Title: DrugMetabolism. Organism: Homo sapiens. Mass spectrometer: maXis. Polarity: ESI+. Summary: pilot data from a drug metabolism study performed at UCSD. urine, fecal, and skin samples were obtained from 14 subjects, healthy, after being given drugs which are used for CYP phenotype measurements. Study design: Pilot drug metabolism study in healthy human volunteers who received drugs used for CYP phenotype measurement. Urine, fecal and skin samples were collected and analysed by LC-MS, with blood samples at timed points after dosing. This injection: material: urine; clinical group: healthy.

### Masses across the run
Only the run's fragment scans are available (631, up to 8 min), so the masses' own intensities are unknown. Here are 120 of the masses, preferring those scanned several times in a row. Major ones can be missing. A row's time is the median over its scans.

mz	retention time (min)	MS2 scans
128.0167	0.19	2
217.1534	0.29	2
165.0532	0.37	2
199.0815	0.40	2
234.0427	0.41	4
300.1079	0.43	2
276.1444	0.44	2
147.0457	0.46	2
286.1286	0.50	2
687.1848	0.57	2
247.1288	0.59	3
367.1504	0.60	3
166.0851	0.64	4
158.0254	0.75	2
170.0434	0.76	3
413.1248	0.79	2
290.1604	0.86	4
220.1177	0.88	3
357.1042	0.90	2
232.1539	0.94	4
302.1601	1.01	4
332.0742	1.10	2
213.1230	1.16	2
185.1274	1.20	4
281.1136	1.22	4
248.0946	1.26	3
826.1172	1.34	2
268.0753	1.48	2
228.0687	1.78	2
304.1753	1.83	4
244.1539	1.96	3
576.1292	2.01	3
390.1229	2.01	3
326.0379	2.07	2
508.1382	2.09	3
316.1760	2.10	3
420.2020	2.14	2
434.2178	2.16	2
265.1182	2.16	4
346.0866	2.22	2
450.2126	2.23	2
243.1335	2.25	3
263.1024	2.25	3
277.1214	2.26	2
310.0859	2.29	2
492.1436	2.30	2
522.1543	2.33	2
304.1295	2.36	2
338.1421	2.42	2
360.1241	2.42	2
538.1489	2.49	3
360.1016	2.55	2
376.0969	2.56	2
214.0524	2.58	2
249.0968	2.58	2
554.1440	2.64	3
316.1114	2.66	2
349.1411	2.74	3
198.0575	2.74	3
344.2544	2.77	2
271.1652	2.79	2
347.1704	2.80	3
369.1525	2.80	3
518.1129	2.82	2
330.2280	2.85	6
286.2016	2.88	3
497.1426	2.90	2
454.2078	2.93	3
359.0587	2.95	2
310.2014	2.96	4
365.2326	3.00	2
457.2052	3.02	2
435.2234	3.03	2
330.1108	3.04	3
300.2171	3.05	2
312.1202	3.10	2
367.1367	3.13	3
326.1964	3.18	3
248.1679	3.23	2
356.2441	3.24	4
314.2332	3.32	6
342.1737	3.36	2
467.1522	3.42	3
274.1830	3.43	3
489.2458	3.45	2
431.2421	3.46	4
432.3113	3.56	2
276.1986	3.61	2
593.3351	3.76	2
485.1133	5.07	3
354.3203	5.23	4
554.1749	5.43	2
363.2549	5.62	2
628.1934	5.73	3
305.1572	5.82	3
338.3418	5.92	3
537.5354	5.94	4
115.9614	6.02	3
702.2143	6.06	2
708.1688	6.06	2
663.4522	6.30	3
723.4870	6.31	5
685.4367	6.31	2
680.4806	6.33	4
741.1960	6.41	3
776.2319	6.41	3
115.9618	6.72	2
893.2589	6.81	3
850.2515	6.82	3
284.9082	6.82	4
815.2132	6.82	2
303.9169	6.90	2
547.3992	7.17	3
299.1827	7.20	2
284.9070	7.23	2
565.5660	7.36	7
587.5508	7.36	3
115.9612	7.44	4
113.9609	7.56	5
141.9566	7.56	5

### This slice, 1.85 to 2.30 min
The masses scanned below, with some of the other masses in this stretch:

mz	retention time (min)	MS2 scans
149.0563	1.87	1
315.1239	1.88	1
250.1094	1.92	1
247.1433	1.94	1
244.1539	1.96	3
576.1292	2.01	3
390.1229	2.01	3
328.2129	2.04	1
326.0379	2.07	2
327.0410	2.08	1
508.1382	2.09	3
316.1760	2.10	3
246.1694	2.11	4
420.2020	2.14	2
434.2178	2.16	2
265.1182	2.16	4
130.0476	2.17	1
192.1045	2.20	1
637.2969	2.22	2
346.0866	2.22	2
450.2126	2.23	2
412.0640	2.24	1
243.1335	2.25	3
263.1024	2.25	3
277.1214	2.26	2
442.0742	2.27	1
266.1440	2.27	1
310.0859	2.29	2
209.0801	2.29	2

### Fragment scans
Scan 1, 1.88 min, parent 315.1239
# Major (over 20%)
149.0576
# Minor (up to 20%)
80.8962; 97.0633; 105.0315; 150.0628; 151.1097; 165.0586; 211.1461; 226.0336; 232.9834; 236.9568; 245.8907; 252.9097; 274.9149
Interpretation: Likely Diethylene glycol dibenzoate, O=C(OCCOCCOC(=O)c1ccccc1)c1ccccc1 (C18H18O5, [M+H]+). A better scan would help confirm this.
Structure candidates for C18H18O5 [M+H]+, most likely first: 0.83 Diethylene glycol dibenzoate, O=C(OCCOCCOC(=O)c1ccccc1)c1ccccc1 | 0.17 something else
Peak formulas, by exact mass: 97.0633: C6H9O+ | 105.0315: C7H5O+ benzoyl | 149.0576: C9H9O2+ (*CCOC(=O)c1ccccc1) | 151.1097: C10H15O+

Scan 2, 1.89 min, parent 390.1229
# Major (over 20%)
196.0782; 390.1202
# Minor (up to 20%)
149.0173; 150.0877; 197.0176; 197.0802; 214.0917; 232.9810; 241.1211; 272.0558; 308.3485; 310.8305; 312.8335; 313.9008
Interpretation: Best ion formula, uncertain: C16H24NO8S+. A better scan would help confirm this.
Peak formulas, by exact mass: 214.0917: C6H16NO7+ | 390.1202: C16H24NO8S+ precursor

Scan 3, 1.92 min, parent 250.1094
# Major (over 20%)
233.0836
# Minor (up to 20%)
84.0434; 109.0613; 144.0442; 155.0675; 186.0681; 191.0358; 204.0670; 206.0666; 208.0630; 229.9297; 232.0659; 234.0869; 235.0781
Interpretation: Losses from the precursor: C2H6O to 204.0670, C3H9N to 191.0358. Tentative formulas, best first: C10H20NO4S+, score 0.29.

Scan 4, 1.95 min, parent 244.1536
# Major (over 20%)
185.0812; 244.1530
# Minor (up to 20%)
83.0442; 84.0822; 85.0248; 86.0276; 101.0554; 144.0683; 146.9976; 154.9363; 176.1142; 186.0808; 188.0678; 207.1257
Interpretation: Composition C12H22NO4+; not identified further.

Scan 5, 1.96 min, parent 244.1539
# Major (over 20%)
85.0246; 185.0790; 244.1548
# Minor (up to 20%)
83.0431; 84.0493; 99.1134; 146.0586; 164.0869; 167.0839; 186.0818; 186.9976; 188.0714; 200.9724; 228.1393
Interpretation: Composition C12H22NO4+; not identified further.

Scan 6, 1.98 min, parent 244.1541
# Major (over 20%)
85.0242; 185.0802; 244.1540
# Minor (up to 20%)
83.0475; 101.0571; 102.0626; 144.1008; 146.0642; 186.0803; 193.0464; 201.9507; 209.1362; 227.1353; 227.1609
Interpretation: Composition C12H22NO4+; not identified further.

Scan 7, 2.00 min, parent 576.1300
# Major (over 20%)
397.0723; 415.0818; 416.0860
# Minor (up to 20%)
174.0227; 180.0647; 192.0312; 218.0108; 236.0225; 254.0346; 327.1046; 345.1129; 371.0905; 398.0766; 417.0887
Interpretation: Tentative formulas, best first: C30H26NO9S+, score 0.08.

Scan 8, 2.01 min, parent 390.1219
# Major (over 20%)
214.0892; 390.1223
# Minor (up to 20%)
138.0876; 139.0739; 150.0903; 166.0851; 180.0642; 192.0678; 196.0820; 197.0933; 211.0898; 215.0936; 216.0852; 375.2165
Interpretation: Best ion formula, uncertain: C16H24NO8S+. A better scan would help confirm this.
Structure candidates for C16H24NO8S [M]+, most likely first: 0.12 COc1cc(C=CC(=O)OCC[N+](C)(C)C)cc(OC)c1OS(=O)(=O)O (in silico) | 0.88 something else
Peak formulas, by exact mass: 139.0739: C8H11O2+ | 150.0903: C9H12NO+ | 166.0851: C9H12NO2+ | 180.0642: C9H10NO3+ | 196.0820: C6H14NO6+ | 214.0892: C10H16NO2S+ | 216.0852: C9H14NO5+ | 390.1223: C16H24NO8S+ precursor

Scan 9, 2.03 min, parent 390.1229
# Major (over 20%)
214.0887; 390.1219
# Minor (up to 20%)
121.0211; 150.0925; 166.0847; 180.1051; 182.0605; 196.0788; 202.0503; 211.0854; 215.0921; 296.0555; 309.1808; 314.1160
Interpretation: Best ion formula, uncertain: C16H24NO8S+. A better scan would help confirm this.
Structure candidates for C16H24NO8S [M]+, most likely first: 0.11 COc1cc(C=CC(=O)OCC[N+](C)(C)C)cc(OC)c1OS(=O)(=O)O (in silico) | 0.89 something else
Peak formulas, by exact mass: 150.0925: C6H16NOS+ | 166.0847: C9H12NO2+ | 180.1051: C7H18NO2S+ | 214.0887: C10H16NO2S+ | 296.0555: C13H14NO5S+ | 390.1219: C16H24NO8S+ precursor

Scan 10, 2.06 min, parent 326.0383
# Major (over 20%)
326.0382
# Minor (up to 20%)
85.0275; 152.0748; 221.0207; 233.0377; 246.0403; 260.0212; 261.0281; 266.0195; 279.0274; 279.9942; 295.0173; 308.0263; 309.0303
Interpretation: Likely Urothion, CSc1c(C(O)CO)sc2nc3nc(N)[nH]c(=O)c3nc12 (C11H11N5O3S2, [M+H]+).
Structure candidates for C11H11N5O3S2 [M+H]+, most likely first: 0.73 Urothion, CSc1c(C(O)CO)sc2nc3nc(N)[nH]c(=O)c3nc12 | 0.27 something else
Peak formulas, by exact mass: 85.0275: C4H5O2+ | 221.0207: C10H9N2S2+ | 246.0403: C10H8N5OS+ loss of CH4O2S | 260.0212: C10H6N5O2S+ | 279.9942: C9H6N5O2S2+ loss of C2H6O | 308.0263: C11H10N5O2S2+ loss of H2O | 326.0382: C11H12N5O3S2+ precursor

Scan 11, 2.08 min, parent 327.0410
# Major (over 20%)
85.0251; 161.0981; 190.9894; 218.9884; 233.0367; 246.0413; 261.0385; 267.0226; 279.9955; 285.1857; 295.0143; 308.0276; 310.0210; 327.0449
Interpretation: Tentatively Urothion, CSc1c(C(O)CO)sc2nc3nc(N)[nH]c(=O)c3nc12 (C11H11N5O3S2, [M+H]+). The selected precursor is its M+1 isotope peak.

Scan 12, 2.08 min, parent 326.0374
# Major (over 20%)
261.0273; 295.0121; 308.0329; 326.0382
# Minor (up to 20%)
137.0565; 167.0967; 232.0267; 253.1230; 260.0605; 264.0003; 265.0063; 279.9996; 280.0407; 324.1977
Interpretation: Best ion formula, uncertain: C11H12N5O3S2+. A better scan would help confirm this.

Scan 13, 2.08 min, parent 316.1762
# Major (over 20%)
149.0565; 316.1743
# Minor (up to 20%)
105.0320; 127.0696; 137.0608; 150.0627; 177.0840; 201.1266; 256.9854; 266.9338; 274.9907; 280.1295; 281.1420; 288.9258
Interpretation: Best ion formula, uncertain: C15H26NO6+. A better scan would help confirm this. Some main peaks are unassigned, so the spectrum may be mixed.

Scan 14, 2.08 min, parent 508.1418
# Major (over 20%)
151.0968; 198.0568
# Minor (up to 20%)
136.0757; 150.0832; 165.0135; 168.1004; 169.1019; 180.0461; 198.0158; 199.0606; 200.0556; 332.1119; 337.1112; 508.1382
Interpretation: Best ion formula, uncertain: C22H26N3O9S+.
Structure candidates for C22H25N3O9S [M+H]+, most likely first: 0.14 COc1c(C)cnc(CS(=O)c2nc3ccc(OC4OC(C(=O)O)C(O)C(O)C4O)cc3[nH]2)c1C (in silico) | 0.86 something else
Peak formulas, by exact mass: 136.0757: C8H10NO+ | 151.0968: C6H15O4+ | 165.0135: C3H5N2O6+ | 168.1004: C9H14NO2+ | 180.0461: C9H10NOS+ | 198.0568: C9H12NO2S+ | 508.1382: C22H26N3O9S+ precursor

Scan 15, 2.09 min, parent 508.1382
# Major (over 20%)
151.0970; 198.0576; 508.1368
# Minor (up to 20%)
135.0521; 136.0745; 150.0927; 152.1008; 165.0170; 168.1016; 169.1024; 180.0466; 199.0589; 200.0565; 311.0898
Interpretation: Best ion formula, uncertain: C22H26N3O9S+.
Structure candidates for C22H25N3O9S [M+H]+, most likely first: 0.14 COc1c(C)cnc(CS(=O)c2nc3ccc(OC4OC(C(=O)O)C(O)C(O)C4O)cc3[nH]2)c1C (in silico) | 0.86 something else
Peak formulas, by exact mass: 136.0745: C8H10NO+ | 151.0970: C6H15O4+ | 168.1016: C9H14NO2+ | 180.0466: C9H10NOS+ | 200.0565: C5H14NO5S+ | 508.1368: C22H26N3O9S+ precursor

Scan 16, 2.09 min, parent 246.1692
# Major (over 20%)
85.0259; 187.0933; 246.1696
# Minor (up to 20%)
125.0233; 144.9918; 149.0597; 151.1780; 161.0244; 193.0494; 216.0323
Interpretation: Best ion formula, uncertain: C12H24NO4+.

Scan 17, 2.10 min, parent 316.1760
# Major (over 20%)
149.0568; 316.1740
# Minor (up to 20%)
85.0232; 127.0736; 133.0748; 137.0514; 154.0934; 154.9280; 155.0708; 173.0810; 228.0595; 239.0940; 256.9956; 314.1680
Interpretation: Best ion formula, uncertain: C15H26NO6+. A better scan would help confirm this. Some main peaks are unassigned, so the spectrum may be mixed.

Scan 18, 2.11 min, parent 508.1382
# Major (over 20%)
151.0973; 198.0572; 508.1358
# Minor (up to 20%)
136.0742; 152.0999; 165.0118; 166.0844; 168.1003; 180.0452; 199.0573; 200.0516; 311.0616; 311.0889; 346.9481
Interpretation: Best ion formula, uncertain: C22H26N3O9S+.
Structure candidates for C22H25N3O9S [M+H]+, most likely first: 0.14 COc1c(C)cnc(CS(=O)c2nc3ccc(OC4OC(C(=O)O)C(O)C(O)C4O)cc3[nH]2)c1C (in silico) | 0.86 something else
Peak formulas, by exact mass: 136.0742: C8H10NO+ | 168.1003: C9H14NO2+ | 180.0452: C9H10NOS+ | 508.1358: C22H26N3O9S+ precursor

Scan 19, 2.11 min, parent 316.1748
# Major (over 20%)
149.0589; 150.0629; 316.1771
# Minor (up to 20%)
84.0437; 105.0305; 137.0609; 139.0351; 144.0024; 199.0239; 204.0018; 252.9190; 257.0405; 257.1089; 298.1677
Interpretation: Likely 2-[2-[2-(2-hydroxyethoxy)ethoxy]ethoxy]ethyl benzoate, O=C(OCCOCCOCCOCCO)c1ccccc1 (C15H22O6, [M+NH4]+).
Structure candidates for C15H22O6 [M+NH4]+, most likely first: 0.71 2-[2-[2-(2-hydroxyethoxy)ethoxy]ethoxy]ethyl benzoate, O=C(OCCOCCOCCOCCO)c1ccccc1 | 0.29 something else
Peak formulas, by exact mass: 149.0589: C9H9O2+ (*CCOC(=O)c1ccccc1)

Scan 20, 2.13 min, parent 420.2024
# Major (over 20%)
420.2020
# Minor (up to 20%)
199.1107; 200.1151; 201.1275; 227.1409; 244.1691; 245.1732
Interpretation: Tentatively O=C(O)C1OC(Oc2ccc3c(c2)C24CCCCC2C(C3)NCC4)C(O)C(O)C1O or a related isomer (C22H29NO7, [M+H]+). Class: Morphinans.
Peak formulas, by exact mass: 199.1107: C14H15O+ | 201.1275: C14H17O+ | 227.1409: C16H19O+ | 244.1691: C16H22NO+ | 420.2020: C22H30NO7+ precursor

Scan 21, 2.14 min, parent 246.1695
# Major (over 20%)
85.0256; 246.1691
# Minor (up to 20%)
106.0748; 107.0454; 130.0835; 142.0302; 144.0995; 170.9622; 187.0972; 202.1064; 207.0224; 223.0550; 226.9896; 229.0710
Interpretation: Composition C12H24NO4+; not identified further. A better scan would help confirm this.

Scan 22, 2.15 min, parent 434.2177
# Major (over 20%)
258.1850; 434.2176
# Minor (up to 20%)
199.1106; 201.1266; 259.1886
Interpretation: Tentatively dextrorphan O-glucuronide, CN1CCC23CCCCC2C1Cc1ccc(OC2OC(C(=O)O)C(O)C(O)C2O)cc13 or a related isomer (C23H31NO7, [M+H]+). Class: Morphinans.
Peak formulas, by exact mass: 199.1106: C14H15O+ | 201.1266: C14H17O+ | 258.1850: C17H24NO+ | 434.2176: C23H32NO7+ precursor

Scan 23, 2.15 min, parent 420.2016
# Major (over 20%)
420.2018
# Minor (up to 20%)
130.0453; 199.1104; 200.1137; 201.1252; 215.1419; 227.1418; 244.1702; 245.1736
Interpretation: Tentatively O=C(O)C1OC(Oc2ccc3c(c2)C24CCCCC2C(C3)NCC4)C(O)C(O)C1O or a related isomer (C22H29NO7, [M+H]+). Class: Morphinans.
Peak formulas, by exact mass: 199.1104: C14H15O+ | 201.1252: C14H17O+ | 215.1419: C15H19O+ | 227.1418: C16H19O+ | 244.1702: C16H22NO+ | 420.2018: C22H30NO7+ precursor

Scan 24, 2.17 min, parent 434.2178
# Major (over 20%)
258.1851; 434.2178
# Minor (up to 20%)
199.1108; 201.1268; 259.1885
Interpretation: Tentatively dextrorphan O-glucuronide, CN1CCC23CCCCC2C1Cc1ccc(OC2OC(C(=O)O)C(O)C(O)C2O)cc13 or a related isomer (C23H31NO7, [M+H]+).
Peak formulas, by exact mass: 199.1108: C14H15O+ | 201.1268: C14H17O+ | 258.1851: C17H24NO+ | 434.2178: C23H32NO7+ precursor

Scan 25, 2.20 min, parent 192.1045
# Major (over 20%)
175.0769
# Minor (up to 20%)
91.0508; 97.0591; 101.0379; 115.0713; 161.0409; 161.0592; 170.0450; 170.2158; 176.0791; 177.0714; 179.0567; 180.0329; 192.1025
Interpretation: Best ion formula, uncertain: C8H18NO2S+.
Peak formulas, by exact mass: 175.0769: C8H15O2S+ loss of NH3 | 192.1025: C8H18NO2S+ precursor

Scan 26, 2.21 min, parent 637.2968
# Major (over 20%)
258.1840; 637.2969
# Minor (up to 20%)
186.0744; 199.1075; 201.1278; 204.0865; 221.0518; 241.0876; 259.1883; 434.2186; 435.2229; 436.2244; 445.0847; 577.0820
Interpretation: Likely formula C31H44N2O12 ([M+H]+, ion C31H45N2O12+). Class: Morphinans.
Peak formulas, by exact mass: 201.1278: C14H17O+ | 204.0865: C8H14NO5+ | 258.1840: C17H24NO+ | 637.2969: C31H45N2O12+ precursor

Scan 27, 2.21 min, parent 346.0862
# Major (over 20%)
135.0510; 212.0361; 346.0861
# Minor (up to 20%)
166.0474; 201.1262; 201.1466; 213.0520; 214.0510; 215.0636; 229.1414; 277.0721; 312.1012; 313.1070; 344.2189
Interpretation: Likely formula C16H15N3O4S ([M+H]+, ion C16H16N3O4S+). Class: Benzimidazoles. A better scan would help confirm this.
Structure candidates for C16H15N3O4S [M+H]+, most likely first: 0.17 COc1c(C(=O)O)cnc(CSc2nc3ccc(O)cc3[nH]2)c1C (in silico) | 0.83 something else
Peak formulas, by exact mass: 166.0474: C8H8NO3+ | 212.0361: C9H10NO3S+ | 213.0520: C13H9O3+ | 214.0510: C9H12NO3S+ | 215.0636: C12H11N2S+ | 346.0861: C16H16N3O4S+ precursor

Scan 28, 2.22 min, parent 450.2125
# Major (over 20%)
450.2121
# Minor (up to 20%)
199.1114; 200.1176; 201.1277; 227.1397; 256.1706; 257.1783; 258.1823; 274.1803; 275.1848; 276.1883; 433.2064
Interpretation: Likely formula C23H31NO8 ([M+H]+, ion C23H32NO8+).
Structure candidates for C23H31NO8 [M+H]+, most likely first: 0.11 C[N+]1([O-])CCC23CCCCC2C1Cc1ccc(OC2OC(C(=O)O)C(O)C(O)C2O)cc13 (in silico) | 0.11 CN1CCC23CCCCC2C1C(O)c1ccc(OC2OC(C(=O)O)C(O)C(O)C2O)cc13 | 0.78 something else
Peak formulas, by exact mass: 199.1114: C14H15O+ | 201.1277: C14H17O+ | 227.1397: C16H19O+ | 258.1823: C17H24NO+ | 274.1803: C17H24NO2+ | 450.2121: C23H32NO8+ precursor

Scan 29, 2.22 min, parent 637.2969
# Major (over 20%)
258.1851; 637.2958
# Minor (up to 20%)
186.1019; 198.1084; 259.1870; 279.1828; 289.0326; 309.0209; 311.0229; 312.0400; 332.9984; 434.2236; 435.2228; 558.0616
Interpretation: Likely formula C31H44N2O12 ([M+H]+, ion C31H45N2O12+). Class: Morphinans. A better scan would help confirm this.
Peak formulas, by exact mass: 258.1851: C17H24NO+ | 279.1828: C19H23N2+ | 289.0326: C14H9O7+ | 311.0229: C9H11O12+ | 637.2958: C31H45N2O12+ precursor

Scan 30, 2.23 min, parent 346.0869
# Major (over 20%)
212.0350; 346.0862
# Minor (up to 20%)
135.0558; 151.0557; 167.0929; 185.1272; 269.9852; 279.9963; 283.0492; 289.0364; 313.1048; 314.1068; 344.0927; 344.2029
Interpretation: Composition C16H16N3O4S+; not identified further. A better scan would help confirm this.

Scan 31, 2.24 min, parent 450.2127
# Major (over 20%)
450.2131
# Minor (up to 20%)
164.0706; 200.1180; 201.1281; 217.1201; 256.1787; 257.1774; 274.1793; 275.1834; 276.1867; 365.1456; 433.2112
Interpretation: Likely formula C23H31NO8 ([M+H]+, ion C23H32NO8+).
Structure candidates for C23H31NO8 [M+H]+, most likely first: 0.11 C[N+]1([O-])CCC23CCCCC2C1Cc1ccc(OC2OC(C(=O)O)C(O)C(O)C2O)cc13 (in silico) | 0.11 CN1CCC23CCCCC2C1C(O)c1ccc(OC2OC(C(=O)O)C(O)C(O)C2O)cc13 | 0.78 something else
Peak formulas, by exact mass: 217.1201: C14H17O2+ | 274.1793: C17H24NO2+ | 450.2131: C23H32NO8+ precursor

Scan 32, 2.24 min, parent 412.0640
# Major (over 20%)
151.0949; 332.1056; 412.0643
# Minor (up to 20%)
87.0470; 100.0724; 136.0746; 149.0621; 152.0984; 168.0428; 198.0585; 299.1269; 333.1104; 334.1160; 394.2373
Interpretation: Best ion formula, uncertain: C16H18N3O6S2+. A better scan would help confirm this.
Structure candidates for C16H17N3O6S2 [M+H]+, most likely first: 0.13 COc1c(C)cnc(CS(=O)c2nc3ccc(OS(=O)(=O)O)cc3[nH]2)c1C (in silico) | 0.87 something else
Peak formulas, by exact mass: 136.0746: C8H10NO+ | 149.0621: C6H13O2S+ | 332.1056: C16H18N3O3S+ loss of SO3 | 412.0643: C16H18N3O6S2+ precursor

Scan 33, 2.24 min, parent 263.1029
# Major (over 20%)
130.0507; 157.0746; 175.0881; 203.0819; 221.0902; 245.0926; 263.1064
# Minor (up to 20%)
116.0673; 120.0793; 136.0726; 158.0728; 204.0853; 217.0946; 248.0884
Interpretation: Likely formula C13H14N2O4 ([M+H]+, ion C13H15N2O4+). A better scan would help confirm this.
Peak formulas, by exact mass: 120.0793: C8H10N+ | 157.0746: C10H9N2+ | 203.0819: C11H11N2O2+ loss of C2H4O2 | 217.0946: C12H13N2O2+ loss of CH2O2 | 221.0902: C11H13N2O3+ loss of C2H2O | 245.0926: C13H13N2O3+ loss of H2O

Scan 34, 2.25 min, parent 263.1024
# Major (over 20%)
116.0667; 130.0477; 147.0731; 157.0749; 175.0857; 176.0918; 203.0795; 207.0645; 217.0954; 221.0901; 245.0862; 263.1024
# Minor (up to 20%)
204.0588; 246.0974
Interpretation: Likely formula C13H14N2O4 ([M+H]+, ion C13H15N2O4+). A better scan would help confirm this.
Peak formulas, by exact mass: 130.0477: C5H8NO3+ | 157.0749: C10H9N2+ | 175.0857: C10H11N2O+ loss of C3H4O3 | 203.0795: C11H11N2O2+ loss of C2H4O2 | 207.0645: C11H11O4+ loss of C2H4N2 | 217.0954: C12H13N2O2+ loss of CH2O2 | 221.0901: C11H13N2O3+ loss of C2H2O | 263.1024: C13H15N2O4+ precursor

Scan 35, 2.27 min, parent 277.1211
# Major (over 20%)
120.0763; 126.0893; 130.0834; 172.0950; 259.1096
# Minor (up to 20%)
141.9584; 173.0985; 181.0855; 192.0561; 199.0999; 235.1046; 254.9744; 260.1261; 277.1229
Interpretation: Best ion formula, uncertain: C11H21N2O4S+.
Peak formulas, by exact mass: 126.0893: C7H12NO+ | 141.9584: C4NO3S+ | 172.0950: C8H14NO3+ | 181.0855: C10H13O3+ | 259.1096: C11H19N2O3S+ loss of H2O

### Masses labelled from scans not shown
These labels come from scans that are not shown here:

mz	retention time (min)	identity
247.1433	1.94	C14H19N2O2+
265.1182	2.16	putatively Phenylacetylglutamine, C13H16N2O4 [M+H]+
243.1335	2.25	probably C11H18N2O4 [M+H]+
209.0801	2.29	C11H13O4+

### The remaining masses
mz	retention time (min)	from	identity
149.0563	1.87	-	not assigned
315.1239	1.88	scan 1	likely Diethylene glycol dibenzoate, C18H18O5 [M+H]+, usually a lab contaminant
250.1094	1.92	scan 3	not assigned
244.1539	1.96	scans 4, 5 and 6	probably C12H22NO4+
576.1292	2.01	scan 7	not assigned
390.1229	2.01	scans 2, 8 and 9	tentatively C16H24NO8S+
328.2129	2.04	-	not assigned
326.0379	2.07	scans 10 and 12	likely Urothion, C11H11N5O3S2 [M+H]+
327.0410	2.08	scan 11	perhaps an isotope peak of C11H12N5O3S2+
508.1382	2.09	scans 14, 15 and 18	tentatively C22H26N3O9S+
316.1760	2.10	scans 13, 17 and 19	likely 2-[2-[2-(2-hydroxyethoxy)ethoxy]ethoxy]ethyl benzoate, C15H22O6 [M+NH4]+, usually a lab contaminant
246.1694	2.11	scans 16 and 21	tentatively C12H24NO4+
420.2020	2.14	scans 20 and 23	tentatively O=C(O)C1OC(Oc2ccc3c(c2)C24CCCCC2C(C3)NCC4)C(O)C(O)C1O or an isomer, C22H29NO7 [M+H]+
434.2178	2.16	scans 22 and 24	tentatively dextrorphan O-glucuronide or an isomer, C23H31NO7 [M+H]+
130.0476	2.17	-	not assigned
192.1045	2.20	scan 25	tentatively C8H18NO2S+
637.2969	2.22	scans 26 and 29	probably C31H44N2O12 [M+H]+
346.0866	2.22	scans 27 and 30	probably C16H15N3O4S [M+H]+
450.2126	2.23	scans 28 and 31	probably C23H31NO8 [M+H]+
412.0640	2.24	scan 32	tentatively C16H18N3O6S2+
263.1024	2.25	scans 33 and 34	probably C13H14N2O4 [M+H]+
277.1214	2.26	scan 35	tentatively C11H21N2O4S+
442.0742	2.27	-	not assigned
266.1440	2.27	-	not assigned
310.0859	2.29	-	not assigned